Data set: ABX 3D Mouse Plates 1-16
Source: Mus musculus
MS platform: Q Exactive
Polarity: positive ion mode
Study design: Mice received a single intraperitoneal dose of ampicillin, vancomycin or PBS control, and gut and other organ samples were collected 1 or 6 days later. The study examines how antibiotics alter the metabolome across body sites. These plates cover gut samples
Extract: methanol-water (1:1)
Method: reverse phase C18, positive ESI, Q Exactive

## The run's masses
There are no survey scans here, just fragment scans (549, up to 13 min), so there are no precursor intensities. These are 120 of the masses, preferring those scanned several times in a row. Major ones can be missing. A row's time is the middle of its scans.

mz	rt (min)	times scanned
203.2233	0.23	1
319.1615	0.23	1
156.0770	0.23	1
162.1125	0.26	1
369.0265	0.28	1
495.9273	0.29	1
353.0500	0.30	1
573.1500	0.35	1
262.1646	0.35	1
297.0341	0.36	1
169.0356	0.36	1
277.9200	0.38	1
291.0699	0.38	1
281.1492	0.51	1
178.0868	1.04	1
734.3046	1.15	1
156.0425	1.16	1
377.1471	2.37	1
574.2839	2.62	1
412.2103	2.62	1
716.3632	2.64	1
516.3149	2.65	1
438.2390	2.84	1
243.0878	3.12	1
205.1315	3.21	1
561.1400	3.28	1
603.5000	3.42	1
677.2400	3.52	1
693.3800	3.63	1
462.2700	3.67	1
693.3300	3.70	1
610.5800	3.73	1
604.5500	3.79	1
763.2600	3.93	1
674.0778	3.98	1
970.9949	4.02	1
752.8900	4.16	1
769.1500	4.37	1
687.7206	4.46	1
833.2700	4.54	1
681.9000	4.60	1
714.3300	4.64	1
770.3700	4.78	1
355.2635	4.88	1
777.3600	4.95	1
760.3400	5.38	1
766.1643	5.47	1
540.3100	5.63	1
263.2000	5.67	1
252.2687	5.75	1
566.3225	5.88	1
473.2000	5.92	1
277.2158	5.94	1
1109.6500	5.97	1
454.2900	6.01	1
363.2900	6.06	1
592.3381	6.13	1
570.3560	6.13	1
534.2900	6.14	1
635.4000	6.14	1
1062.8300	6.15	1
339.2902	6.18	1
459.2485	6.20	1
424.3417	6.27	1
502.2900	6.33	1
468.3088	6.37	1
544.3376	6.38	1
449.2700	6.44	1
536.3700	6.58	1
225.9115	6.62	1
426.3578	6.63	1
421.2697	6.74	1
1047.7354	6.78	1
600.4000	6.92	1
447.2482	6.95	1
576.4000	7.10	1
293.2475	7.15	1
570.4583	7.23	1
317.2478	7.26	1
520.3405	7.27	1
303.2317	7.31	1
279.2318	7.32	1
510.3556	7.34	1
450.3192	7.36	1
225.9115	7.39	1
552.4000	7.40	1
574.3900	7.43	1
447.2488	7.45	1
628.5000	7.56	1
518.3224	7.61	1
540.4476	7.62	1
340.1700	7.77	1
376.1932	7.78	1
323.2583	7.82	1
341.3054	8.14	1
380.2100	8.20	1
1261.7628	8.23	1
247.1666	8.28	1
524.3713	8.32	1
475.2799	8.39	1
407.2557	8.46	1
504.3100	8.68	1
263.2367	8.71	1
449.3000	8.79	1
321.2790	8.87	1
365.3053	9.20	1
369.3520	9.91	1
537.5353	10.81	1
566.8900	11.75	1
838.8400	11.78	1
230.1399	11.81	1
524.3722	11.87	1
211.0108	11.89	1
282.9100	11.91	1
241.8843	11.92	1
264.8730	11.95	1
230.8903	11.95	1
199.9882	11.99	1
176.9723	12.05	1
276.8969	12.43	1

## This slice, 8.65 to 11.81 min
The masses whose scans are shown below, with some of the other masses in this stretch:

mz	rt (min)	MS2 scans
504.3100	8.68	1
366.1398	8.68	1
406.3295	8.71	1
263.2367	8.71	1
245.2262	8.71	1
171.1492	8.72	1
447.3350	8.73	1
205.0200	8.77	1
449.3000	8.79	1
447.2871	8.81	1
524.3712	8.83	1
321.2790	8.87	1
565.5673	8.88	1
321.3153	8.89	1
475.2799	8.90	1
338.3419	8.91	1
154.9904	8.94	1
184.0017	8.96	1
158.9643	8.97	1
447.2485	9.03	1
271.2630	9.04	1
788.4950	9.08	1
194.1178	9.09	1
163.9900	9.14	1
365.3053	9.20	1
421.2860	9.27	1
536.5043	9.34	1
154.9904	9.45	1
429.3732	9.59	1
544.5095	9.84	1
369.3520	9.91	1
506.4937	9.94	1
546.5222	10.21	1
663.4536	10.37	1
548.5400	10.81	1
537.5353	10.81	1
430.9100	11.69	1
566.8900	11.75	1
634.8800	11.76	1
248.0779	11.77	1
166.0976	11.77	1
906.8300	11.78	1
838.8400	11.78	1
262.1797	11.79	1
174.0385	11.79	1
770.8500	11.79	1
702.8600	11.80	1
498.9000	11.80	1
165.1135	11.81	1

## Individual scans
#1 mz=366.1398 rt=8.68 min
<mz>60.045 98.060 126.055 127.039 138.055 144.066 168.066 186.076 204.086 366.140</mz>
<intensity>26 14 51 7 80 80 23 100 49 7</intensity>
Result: The ion is C14H24NO10+. Estimated probability 1.00.
Peak assignments:
- 366.140: C14H24NO10+ precursor
- 204.086: C8H14NO5+
- 186.076: C8H12NO4+
- 168.066: C8H10NO3+
- 144.066: C6H10NO3+
- 138.055: C7H8NO2+
- 127.039: C6H7O3+
- 126.055: C6H8NO2+
- 98.060: C5H8NO+
- 60.045: C2H6NO+

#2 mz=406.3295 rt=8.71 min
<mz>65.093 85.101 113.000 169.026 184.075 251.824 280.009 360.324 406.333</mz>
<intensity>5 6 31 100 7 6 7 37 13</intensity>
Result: Losses from the precursor: CH2O2 to 360.324. Small ions: 85.101 C6H13+. Tentative formulas, best first: C23H45NNaO3+, score 0.09.

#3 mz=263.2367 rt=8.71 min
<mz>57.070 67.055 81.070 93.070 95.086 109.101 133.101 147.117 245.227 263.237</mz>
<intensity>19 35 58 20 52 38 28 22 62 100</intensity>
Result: The ion is C18H31O+. Estimated probability 1.00. Likely class: Fatty Acyls.
Peak assignments:
- 263.237: C18H31O+ precursor
- 245.227: C18H29+
- 147.117: C11H15+
- 133.101: C10H13+
- 109.101: C8H13+
- 95.086: C7H11+
- 93.070: C7H9+
- 81.070: C6H9+
- 67.055: C5H7+
- 57.070: C4H9+

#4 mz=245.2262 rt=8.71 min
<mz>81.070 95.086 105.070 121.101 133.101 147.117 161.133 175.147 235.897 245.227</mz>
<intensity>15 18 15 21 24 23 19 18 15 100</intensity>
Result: The ion is C18H29+. Estimated probability 1.00.
Peak assignments:
- 245.227: C18H29+ precursor
- 175.147: C13H19+
- 161.133: C12H17+
- 147.117: C11H15+
- 133.101: C10H13+
- 121.101: C9H13+
- 105.070: C8H9+
- 95.086: C7H11+
- 81.070: C6H9+

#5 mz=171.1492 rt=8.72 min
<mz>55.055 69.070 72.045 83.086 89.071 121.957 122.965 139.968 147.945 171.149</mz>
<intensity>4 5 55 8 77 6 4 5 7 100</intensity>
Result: Likely formula C9H18N2O ([M+H]+, ion C9H19N2O+). Estimated probability 0.88.
Chance of each structure for C9H18N2O [M+H]+:
- 0.27 3-Cyclohexyl-1,1-dimethylurea, CN(C)C(=O)NC1CCCCC1
- 0.73 something else
Peak assignments:
- 171.149: C9H19N2O+ precursor
- 89.071: C3H9N2O+
- 83.086: C6H11+
- 72.045: C3H6NO+
- 69.070: C5H9+
- 55.055: C4H7+

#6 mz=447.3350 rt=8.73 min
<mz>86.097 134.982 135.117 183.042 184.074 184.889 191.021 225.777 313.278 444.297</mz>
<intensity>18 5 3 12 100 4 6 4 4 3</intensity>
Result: Small ions: 86.097 C5H12N+. Tentative formulas, best first: C23H48N2O4P+, score 0.09.

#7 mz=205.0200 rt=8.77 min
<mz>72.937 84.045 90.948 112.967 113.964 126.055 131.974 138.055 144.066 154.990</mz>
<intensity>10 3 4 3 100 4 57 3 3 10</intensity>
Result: Reads as inorganic or metal-containing ion. Estimated probability 0.80.

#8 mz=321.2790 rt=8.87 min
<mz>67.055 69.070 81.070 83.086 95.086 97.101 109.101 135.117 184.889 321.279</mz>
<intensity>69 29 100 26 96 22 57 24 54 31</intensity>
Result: A weak lead: FA 20:2;O methyl ester, C21H38O3, [M+H-H2O]+. Estimated probability 0.84.
Peak assignments:
- 321.279: C21H37O2+ precursor
- 135.117: C10H15+
- 109.101: C8H13+
- 97.101: C7H13+
- 95.086: C7H11+
- 83.086: C6H11+
- 81.070: C6H9+
- 69.070: C5H9+
- 67.055: C5H7+

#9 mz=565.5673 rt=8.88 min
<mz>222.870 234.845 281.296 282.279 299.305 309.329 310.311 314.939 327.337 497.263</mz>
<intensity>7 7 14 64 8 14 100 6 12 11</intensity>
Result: Likely N-[2-(hexadecanoylamino)ethyl]octadecanamide, CCCCCCCCCCCCCCCCCC(=O)NCCNC(=O)CCCCCCCCCCCCCCC or a close isomer (C36H72N2O2, [M+H]+). Estimated probability 0.72.
Peak assignments:
- 327.337: C20H43N2O+
- 310.311: C20H40NO+
- 299.305: C18H39N2O+
- 282.279: C18H36NO+
- 281.296: C18H37N2+

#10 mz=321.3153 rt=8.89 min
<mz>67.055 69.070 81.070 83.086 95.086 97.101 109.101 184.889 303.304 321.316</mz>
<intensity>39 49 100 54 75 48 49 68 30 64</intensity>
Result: The ion is C22H41O+. Estimated probability 1.00.
Peak assignments:
- 321.316: C22H41O+ precursor
- 303.304: C22H39+
- 109.101: C8H13+
- 97.101: C7H13+
- 95.086: C7H11+
- 83.086: C6H11+
- 81.070: C6H9+
- 69.070: C5H9+
- 67.055: C5H7+

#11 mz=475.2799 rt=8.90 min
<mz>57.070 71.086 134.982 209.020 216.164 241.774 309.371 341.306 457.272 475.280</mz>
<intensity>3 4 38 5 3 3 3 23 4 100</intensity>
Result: Tentatively CCCCCCCCCCCCCCCCCC(=O)OCC(O)COP(=O)(O)OC or a related isomer (C22H45O7P, [M+Na]+). Estimated probability 0.56. Likely class: Glycerophospholipids.
Peak assignments:
- 475.280: C22H45NaO7P+ precursor
- 341.306: C21H41O3+
- 209.020: C4H11NaO6P+
- 134.982: CH5NaO4P+
- 71.086: C5H11+
- 57.070: C4H9+

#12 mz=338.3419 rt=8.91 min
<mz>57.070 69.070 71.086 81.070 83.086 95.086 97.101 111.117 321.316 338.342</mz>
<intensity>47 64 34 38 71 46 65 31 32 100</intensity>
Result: Likely formula C22H43NO ([M+H]+, ion C22H44NO+). Estimated probability 0.95. Likely class: Fatty Acyls.
Peak assignments:
- 338.342: C22H44NO+ precursor
- 321.316: C22H41O+
- 111.117: C8H15+
- 97.101: C7H13+
- 95.086: C7H11+
- 83.086: C6H11+
- 81.070: C6H9+
- 71.086: C5H11+
- 69.070: C5H9+
- 57.070: C4H9+

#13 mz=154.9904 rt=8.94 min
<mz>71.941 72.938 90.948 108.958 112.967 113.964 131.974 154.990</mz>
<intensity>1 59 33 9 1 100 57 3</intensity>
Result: Reads as inorganic or metal-containing ion. Estimated probability 0.80.

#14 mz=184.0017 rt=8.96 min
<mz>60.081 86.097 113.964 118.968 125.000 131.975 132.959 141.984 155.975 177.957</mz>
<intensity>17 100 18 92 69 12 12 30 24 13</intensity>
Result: Reads as inorganic or metal-containing ion. Estimated probability 0.80.

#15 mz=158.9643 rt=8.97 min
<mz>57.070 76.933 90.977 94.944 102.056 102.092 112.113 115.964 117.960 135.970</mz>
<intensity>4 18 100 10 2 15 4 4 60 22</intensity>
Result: Reads as salt cluster ion. Estimated probability 0.80.

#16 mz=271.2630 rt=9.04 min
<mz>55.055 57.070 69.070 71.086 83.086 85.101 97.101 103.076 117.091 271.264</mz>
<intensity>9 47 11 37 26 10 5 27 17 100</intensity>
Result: Likely formula C17H34O2 ([M+H]+, ion C17H35O2+). Estimated probability 0.99.
Peak assignments:
- 271.264: C17H35O2+ precursor
- 117.091: C6H13O2+
- 103.076: C5H11O2+
- 97.101: C7H13+
- 85.101: C6H13+
- 83.086: C6H11+
- 71.086: C5H11+
- 69.070: C5H9+
- 57.070: C4H9+
- 55.055: C4H7+

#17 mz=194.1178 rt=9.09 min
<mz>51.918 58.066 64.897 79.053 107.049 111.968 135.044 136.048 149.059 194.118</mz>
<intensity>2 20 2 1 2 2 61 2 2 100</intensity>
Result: [M]+ of C11H16NO2; best candidate, uncertain: (4-carboxyphenyl)methyl-trimethylazanium, C[N+](C)(C)Cc1ccc(C(=O)O)cc1. Estimated probability 0.58.
Chance of each structure for C11H16NO2 [M]+:
- 0.58 (4-carboxyphenyl)methyl-trimethylazanium, C[N+](C)(C)Cc1ccc(C(=O)O)cc1
- 0.06 (3-carboxyphenyl)methyl-trimethylazanium, C[N+](C)(C)Cc1cccc(C(=O)O)c1
- 0.36 something else
Peak assignments:
- 194.118: C11H16NO2+ precursor
- 135.044: C8H7O2+
- 58.066: C3H8N+

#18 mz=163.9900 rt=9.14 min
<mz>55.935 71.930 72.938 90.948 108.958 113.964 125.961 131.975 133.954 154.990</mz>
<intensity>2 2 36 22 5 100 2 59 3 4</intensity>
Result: Reads as inorganic or metal-containing ion. Estimated probability 0.80.

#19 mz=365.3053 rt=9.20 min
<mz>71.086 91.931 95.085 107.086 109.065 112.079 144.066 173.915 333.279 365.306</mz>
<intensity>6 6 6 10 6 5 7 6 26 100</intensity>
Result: Ion formula probably C23H41O3+. Estimated probability 0.88.
Chance of each structure for C23H40O3 [M+H]+:
- 0.14 methyl 2-hexadecyl-5-oxocyclopentene-1-carboxylate, CCCCCCCCCCCCCCCCC1=C(C(=O)OC)C(=O)CC1
- 0.10 CCCCCCCCCCCCCCCCC1C=CC(=O)C1C(=O)OC
- 0.06 CCCCCc1oc(CCCCCCCCCCC(=O)OC)c(C)c1C
- 0.70 something else
Peak assignments:
- 365.306: C23H41O3+ precursor
- 333.279: C22H37O2+
- 109.065: C7H9O+
- 107.086: C8H11+
- 95.085: C7H11+
- 71.086: C5H11+

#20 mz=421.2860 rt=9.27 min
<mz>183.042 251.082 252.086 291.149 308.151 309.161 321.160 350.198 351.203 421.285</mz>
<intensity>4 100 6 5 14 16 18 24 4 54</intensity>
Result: Likely formula C27H36N2O2 ([M+H]+, ion C27H37N2O2+). Estimated probability 0.98. Likely class: Anthracenes.
Chance of each structure for C27H36N2O2 [M+H]+:
- 0.10 1-(2-ethylhexylamino)-4-(pentylamino)anthracene-9,10-dione, CCCCCNc1ccc(NCC(CC)CCCC)c2c1C(=O)c1ccccc1C2=O
- 0.09 CCCCCCCCNc1ccc(NCCCCC)c2c1C(=O)c1ccccc1C2=O (in silico)
- 0.09 CCCCC(CC)CNc1ccc(NCCC(C)C)c2c1C(=O)c1ccccc1C2=O
- 0.72 something else
Peak assignments:
- 421.285: C27H37N2O2+ precursor
- 350.198: C22H26N2O2+•
- 321.160: C20H21N2O2+
- 309.161: C19H21N2O2+
- 308.151: C19H20N2O2+•
- 291.149: C19H19N2O+
- 251.082: C15H11N2O2+

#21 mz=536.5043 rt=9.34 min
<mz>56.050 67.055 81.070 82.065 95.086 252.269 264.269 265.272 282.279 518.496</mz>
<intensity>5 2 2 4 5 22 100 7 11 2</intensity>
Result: ceramide; Cer 18:1;O2/16:1; C34H65NO3; [M+H]+.
Peak assignments:
- 282.279: C18H36NO+
- 264.269: C18H34N+
- 252.269: C17H34N+
- 95.086: C7H11+
- 82.065: C5H8N+
- 56.050: C3H6N+

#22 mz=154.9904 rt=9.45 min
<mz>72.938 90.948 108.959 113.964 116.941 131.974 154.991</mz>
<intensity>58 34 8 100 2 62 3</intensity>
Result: Reads as inorganic or metal-containing ion. Estimated probability 0.80.

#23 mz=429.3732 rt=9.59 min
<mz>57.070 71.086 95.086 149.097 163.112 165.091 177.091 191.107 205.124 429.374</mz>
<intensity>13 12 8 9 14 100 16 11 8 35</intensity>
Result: Ion formula probably C29H49O2+. Estimated probability 0.81. Likely class: Prenol lipids.
Chance of each structure:
- 0.20 Cc1c(C)c2c(c(C)c1O)CCC(C)(C=CCC(C)CCCC(C)CCCC(C)C)O2 as [M+H]+
- 0.04 13-hydroxy-alpha-tocopherol, Cc1c(C)c2c(c(C)c1O)CCC(C)(CCCC(C)CCCC(C)CCCC(C)CO)O2 as [M+H-H2O]+
- 0.03 Cc1c(C)c2c(c(C)c1O)CCC(C)(CCCC(C)CCCC(C)CCCC(C)(C)O)O2 as [M+H-H2O]+
- 0.03 Cc1c(C)c2c(c(C)c1O)CCC(C)(CCCC(C)CCCC(C)CCC1CC1C)O2 as [M+H]+
- 0.70 something else
Peak assignments:
- 429.374: C29H49O2+ precursor
- 191.107: C12H15O2+
- 177.091: C11H13O2+
- 165.091: C10H13O2+
- 163.112: C11H15O+
- 149.097: C10H13O+
- 95.086: C7H11+
- 71.086: C5H11+
- 57.070: C4H9+

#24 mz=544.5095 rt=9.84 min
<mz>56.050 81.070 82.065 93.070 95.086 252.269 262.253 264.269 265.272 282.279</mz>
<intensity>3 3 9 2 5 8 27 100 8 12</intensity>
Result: Lipid: Cer 18:1;O2/18:2 (C36H67NO3, [M+H-H2O]+).
Peak assignments:
- 282.279: C18H36NO+
- 264.269: C18H34N+
- 262.253: C18H32N+
- 252.269: C17H34N+
- 95.086: C7H11+
- 82.065: C5H8N+

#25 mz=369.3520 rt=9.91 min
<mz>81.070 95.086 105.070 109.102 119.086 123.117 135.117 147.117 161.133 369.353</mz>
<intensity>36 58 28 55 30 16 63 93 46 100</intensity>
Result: The ion is C27H45+. Estimated probability 1.00. Likely class: Steroids and steroid derivatives.
Peak assignments:
- 369.353: C27H45+ precursor
- 161.133: C12H17+
- 147.117: C11H15+
- 135.117: C10H15+
- 123.117: C9H15+
- 119.086: C9H11+
- 109.102: C8H13+
- 105.070: C8H9+
- 95.086: C7H11+
- 81.070: C6H9+

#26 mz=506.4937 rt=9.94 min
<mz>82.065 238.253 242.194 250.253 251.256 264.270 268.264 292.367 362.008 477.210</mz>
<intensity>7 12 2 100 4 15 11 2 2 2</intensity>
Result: Likely formula C33H65NO3 ([M+H-H2O]+, ion C33H64NO2+). Estimated probability 0.98. Likely class: Sphingolipids.
Peak assignments:
- 268.264: C17H34NO+
- 264.270: C18H34N+
- 250.253: C17H32N+
- 238.253: C16H32N+
- 82.065: C5H8N+

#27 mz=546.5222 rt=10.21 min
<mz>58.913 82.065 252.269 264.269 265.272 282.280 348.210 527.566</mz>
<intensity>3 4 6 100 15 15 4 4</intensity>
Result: Fragments are those of a ceramide. Mass fits Cer 18:1;O2/18:1, C36H69NO3, as [M+H-H2O]+.
Peak assignments:
- 282.280: C18H36NO+
- 264.269: C18H34N+
- 252.269: C17H34N+
- 82.065: C5H8N+

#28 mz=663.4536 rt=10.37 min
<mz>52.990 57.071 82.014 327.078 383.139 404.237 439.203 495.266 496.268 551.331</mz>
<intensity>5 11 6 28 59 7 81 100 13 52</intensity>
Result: Likely Tris(2,4-di-tert-butylphenyl)phosphate, CC(C)(C)c1ccc(OP(=O)(Oc2ccc(C(C)(C)C)cc2C(C)(C)C)Oc2ccc(C(C)(C)C)cc2C(C)(C)C)c(C(C)(C)C)c1 (C42H63O4P, [M+H]+). Estimated probability 0.79. Likely class: Organic phosphoric acids and derivatives.
Chance of each structure for C42H63O4P [M+H]+:
- 0.79 Tris(2,4-di-tert-butylphenyl)phosphate, CC(C)(C)c1ccc(OP(=O)(Oc2ccc(C(C)(C)C)cc2C(C)(C)C)Oc2ccc(C(C)(C)C)cc2C(C)(C)C)c(C(C)(C)C)c1
- 0.21 something else
Peak assignments:
- 551.331: C34H48O4P+
- 495.266: C30H40O4P+
- 439.203: C26H32O4P+
- 327.078: C18H16O4P+
- 57.071: C4H9+

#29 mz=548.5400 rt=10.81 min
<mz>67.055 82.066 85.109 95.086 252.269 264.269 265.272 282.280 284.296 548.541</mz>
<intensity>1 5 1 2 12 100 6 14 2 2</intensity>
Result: Cer 18:1;O2/18:0, C36H71NO3, [M+H-H2O]+; ceramide by its class-specific fragments. Double-bond positions are not determined.
Peak assignments:
- 548.541: C36H70NO2+ precursor
- 282.280: C18H36NO+
- 264.269: C18H34N+
- 252.269: C17H34N+
- 82.066: C5H8N+

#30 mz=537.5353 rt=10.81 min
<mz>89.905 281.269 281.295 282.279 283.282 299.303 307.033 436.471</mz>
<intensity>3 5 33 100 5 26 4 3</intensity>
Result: Tentatively N-[2-(hexadecanoylamino)ethyl]hexadecanamide, CCCCCCCCCCCCCCCC(=O)NCCNC(=O)CCCCCCCCCCCCCCC or a related isomer (C34H68N2O2, [M+H]+). Estimated probability 0.53. Likely class: Fatty Acyls.
Peak assignments:
- 282.279: C18H36NO+
- 281.295: C18H37N2+

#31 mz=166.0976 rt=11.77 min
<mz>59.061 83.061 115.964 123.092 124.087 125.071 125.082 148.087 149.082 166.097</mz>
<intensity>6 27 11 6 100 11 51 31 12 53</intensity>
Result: Likely formula C8H11N3O ([M+H]+, ion C8H12N3O+). Estimated probability 0.97.
Peak assignments:
- 166.097: C8H12N3O+ precursor
- 148.087: C8H10N3+
- 125.071: C6H9N2O+
- 124.087: C6H10N3+
- 123.092: C7H11N2+
- 83.061: C4H7N2+
- 59.061: C2H7N2+

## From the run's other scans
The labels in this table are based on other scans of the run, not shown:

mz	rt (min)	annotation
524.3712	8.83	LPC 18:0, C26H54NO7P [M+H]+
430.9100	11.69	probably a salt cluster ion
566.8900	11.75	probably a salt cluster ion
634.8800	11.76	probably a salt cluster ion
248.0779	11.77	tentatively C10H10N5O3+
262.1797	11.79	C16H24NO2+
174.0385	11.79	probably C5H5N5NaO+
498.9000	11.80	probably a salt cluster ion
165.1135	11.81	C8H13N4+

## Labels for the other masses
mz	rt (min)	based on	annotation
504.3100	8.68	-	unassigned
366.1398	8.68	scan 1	C14H24NO10+
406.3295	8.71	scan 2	unassigned
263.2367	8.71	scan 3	C18H31O+
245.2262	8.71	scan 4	C18H29+
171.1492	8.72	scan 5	probably C9H18N2O [M+H]+
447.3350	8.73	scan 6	unassigned
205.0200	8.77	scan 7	probably an inorganic or metal-containing ion
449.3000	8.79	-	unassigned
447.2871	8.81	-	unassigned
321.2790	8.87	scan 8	tentatively FA 20:2;O methyl ester, C21H38O3 [M+H-H2O]+
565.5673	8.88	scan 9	likely N-[2-(hexadecanoylamino)ethyl]octadecanamide or an isomer, C36H72N2O2 [M+H]+, usually a lab contaminant
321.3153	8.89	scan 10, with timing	probably [M+H-NH3]+ of the molecule that gives 338.3419 (C22H43NO)
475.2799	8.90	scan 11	tentatively CCCCCCCCCCCCCCCCCC(=O)OCC(O)COP(=O)(O)OC or an isomer, C22H45O7P [M+Na]+
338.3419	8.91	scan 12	probably C22H43NO [M+H]+
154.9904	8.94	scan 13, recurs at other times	probably an inorganic or metal-containing ion (perhaps background, or a peak's tail)
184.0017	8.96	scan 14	probably an inorganic or metal-containing ion
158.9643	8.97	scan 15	probably a salt cluster ion
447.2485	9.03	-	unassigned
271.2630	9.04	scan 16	probably C17H34O2 [M+H]+
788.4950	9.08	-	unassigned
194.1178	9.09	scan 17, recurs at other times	tentatively (4-carboxyphenyl)methyl-trimethylazanium, C11H16NO2 [M]+, usually a lab contaminant (perhaps background, or a peak's tail)
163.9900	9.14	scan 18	probably an inorganic or metal-containing ion
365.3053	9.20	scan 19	tentatively C23H41O3+
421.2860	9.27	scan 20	probably C27H36N2O2 [M+H]+
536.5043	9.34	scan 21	Cer 18:1;O2/16:1, C34H65NO3 [M+H]+
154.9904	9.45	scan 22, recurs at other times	probably an inorganic or metal-containing ion (perhaps background, or a peak's tail)
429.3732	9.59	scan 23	tentatively C29H49O2+
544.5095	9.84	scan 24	Cer 18:1;O2/18:2, C36H67NO3 [M+H-H2O]+
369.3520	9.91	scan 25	C27H45+
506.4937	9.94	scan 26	probably C33H65NO3 [M+H-H2O]+
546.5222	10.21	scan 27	Cer 18:1;O2/18:1, C36H69NO3 [M+H-H2O]+
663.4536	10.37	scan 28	likely Tris(2,4-di-tert-butylphenyl)phosphate, C42H63O4P [M+H]+, usually a lab contaminant
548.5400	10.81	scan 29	Cer 18:1;O2/18:0, C36H71NO3 [M+H-H2O]+
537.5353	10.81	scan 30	tentatively N-[2-(hexadecanoylamino)ethyl]hexadecanamide or an isomer, C34H68N2O2 [M+H]+, usually a lab contaminant
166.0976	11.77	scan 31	probably C8H11N3O [M+H]+
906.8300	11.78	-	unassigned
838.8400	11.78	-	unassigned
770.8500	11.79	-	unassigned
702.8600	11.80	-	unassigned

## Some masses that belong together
- At 8.91 min, 2 masses probably come from one molecule, C22H43NO: 338.3419 [M+H]+ and 321.3153 [M+H-NH3]+.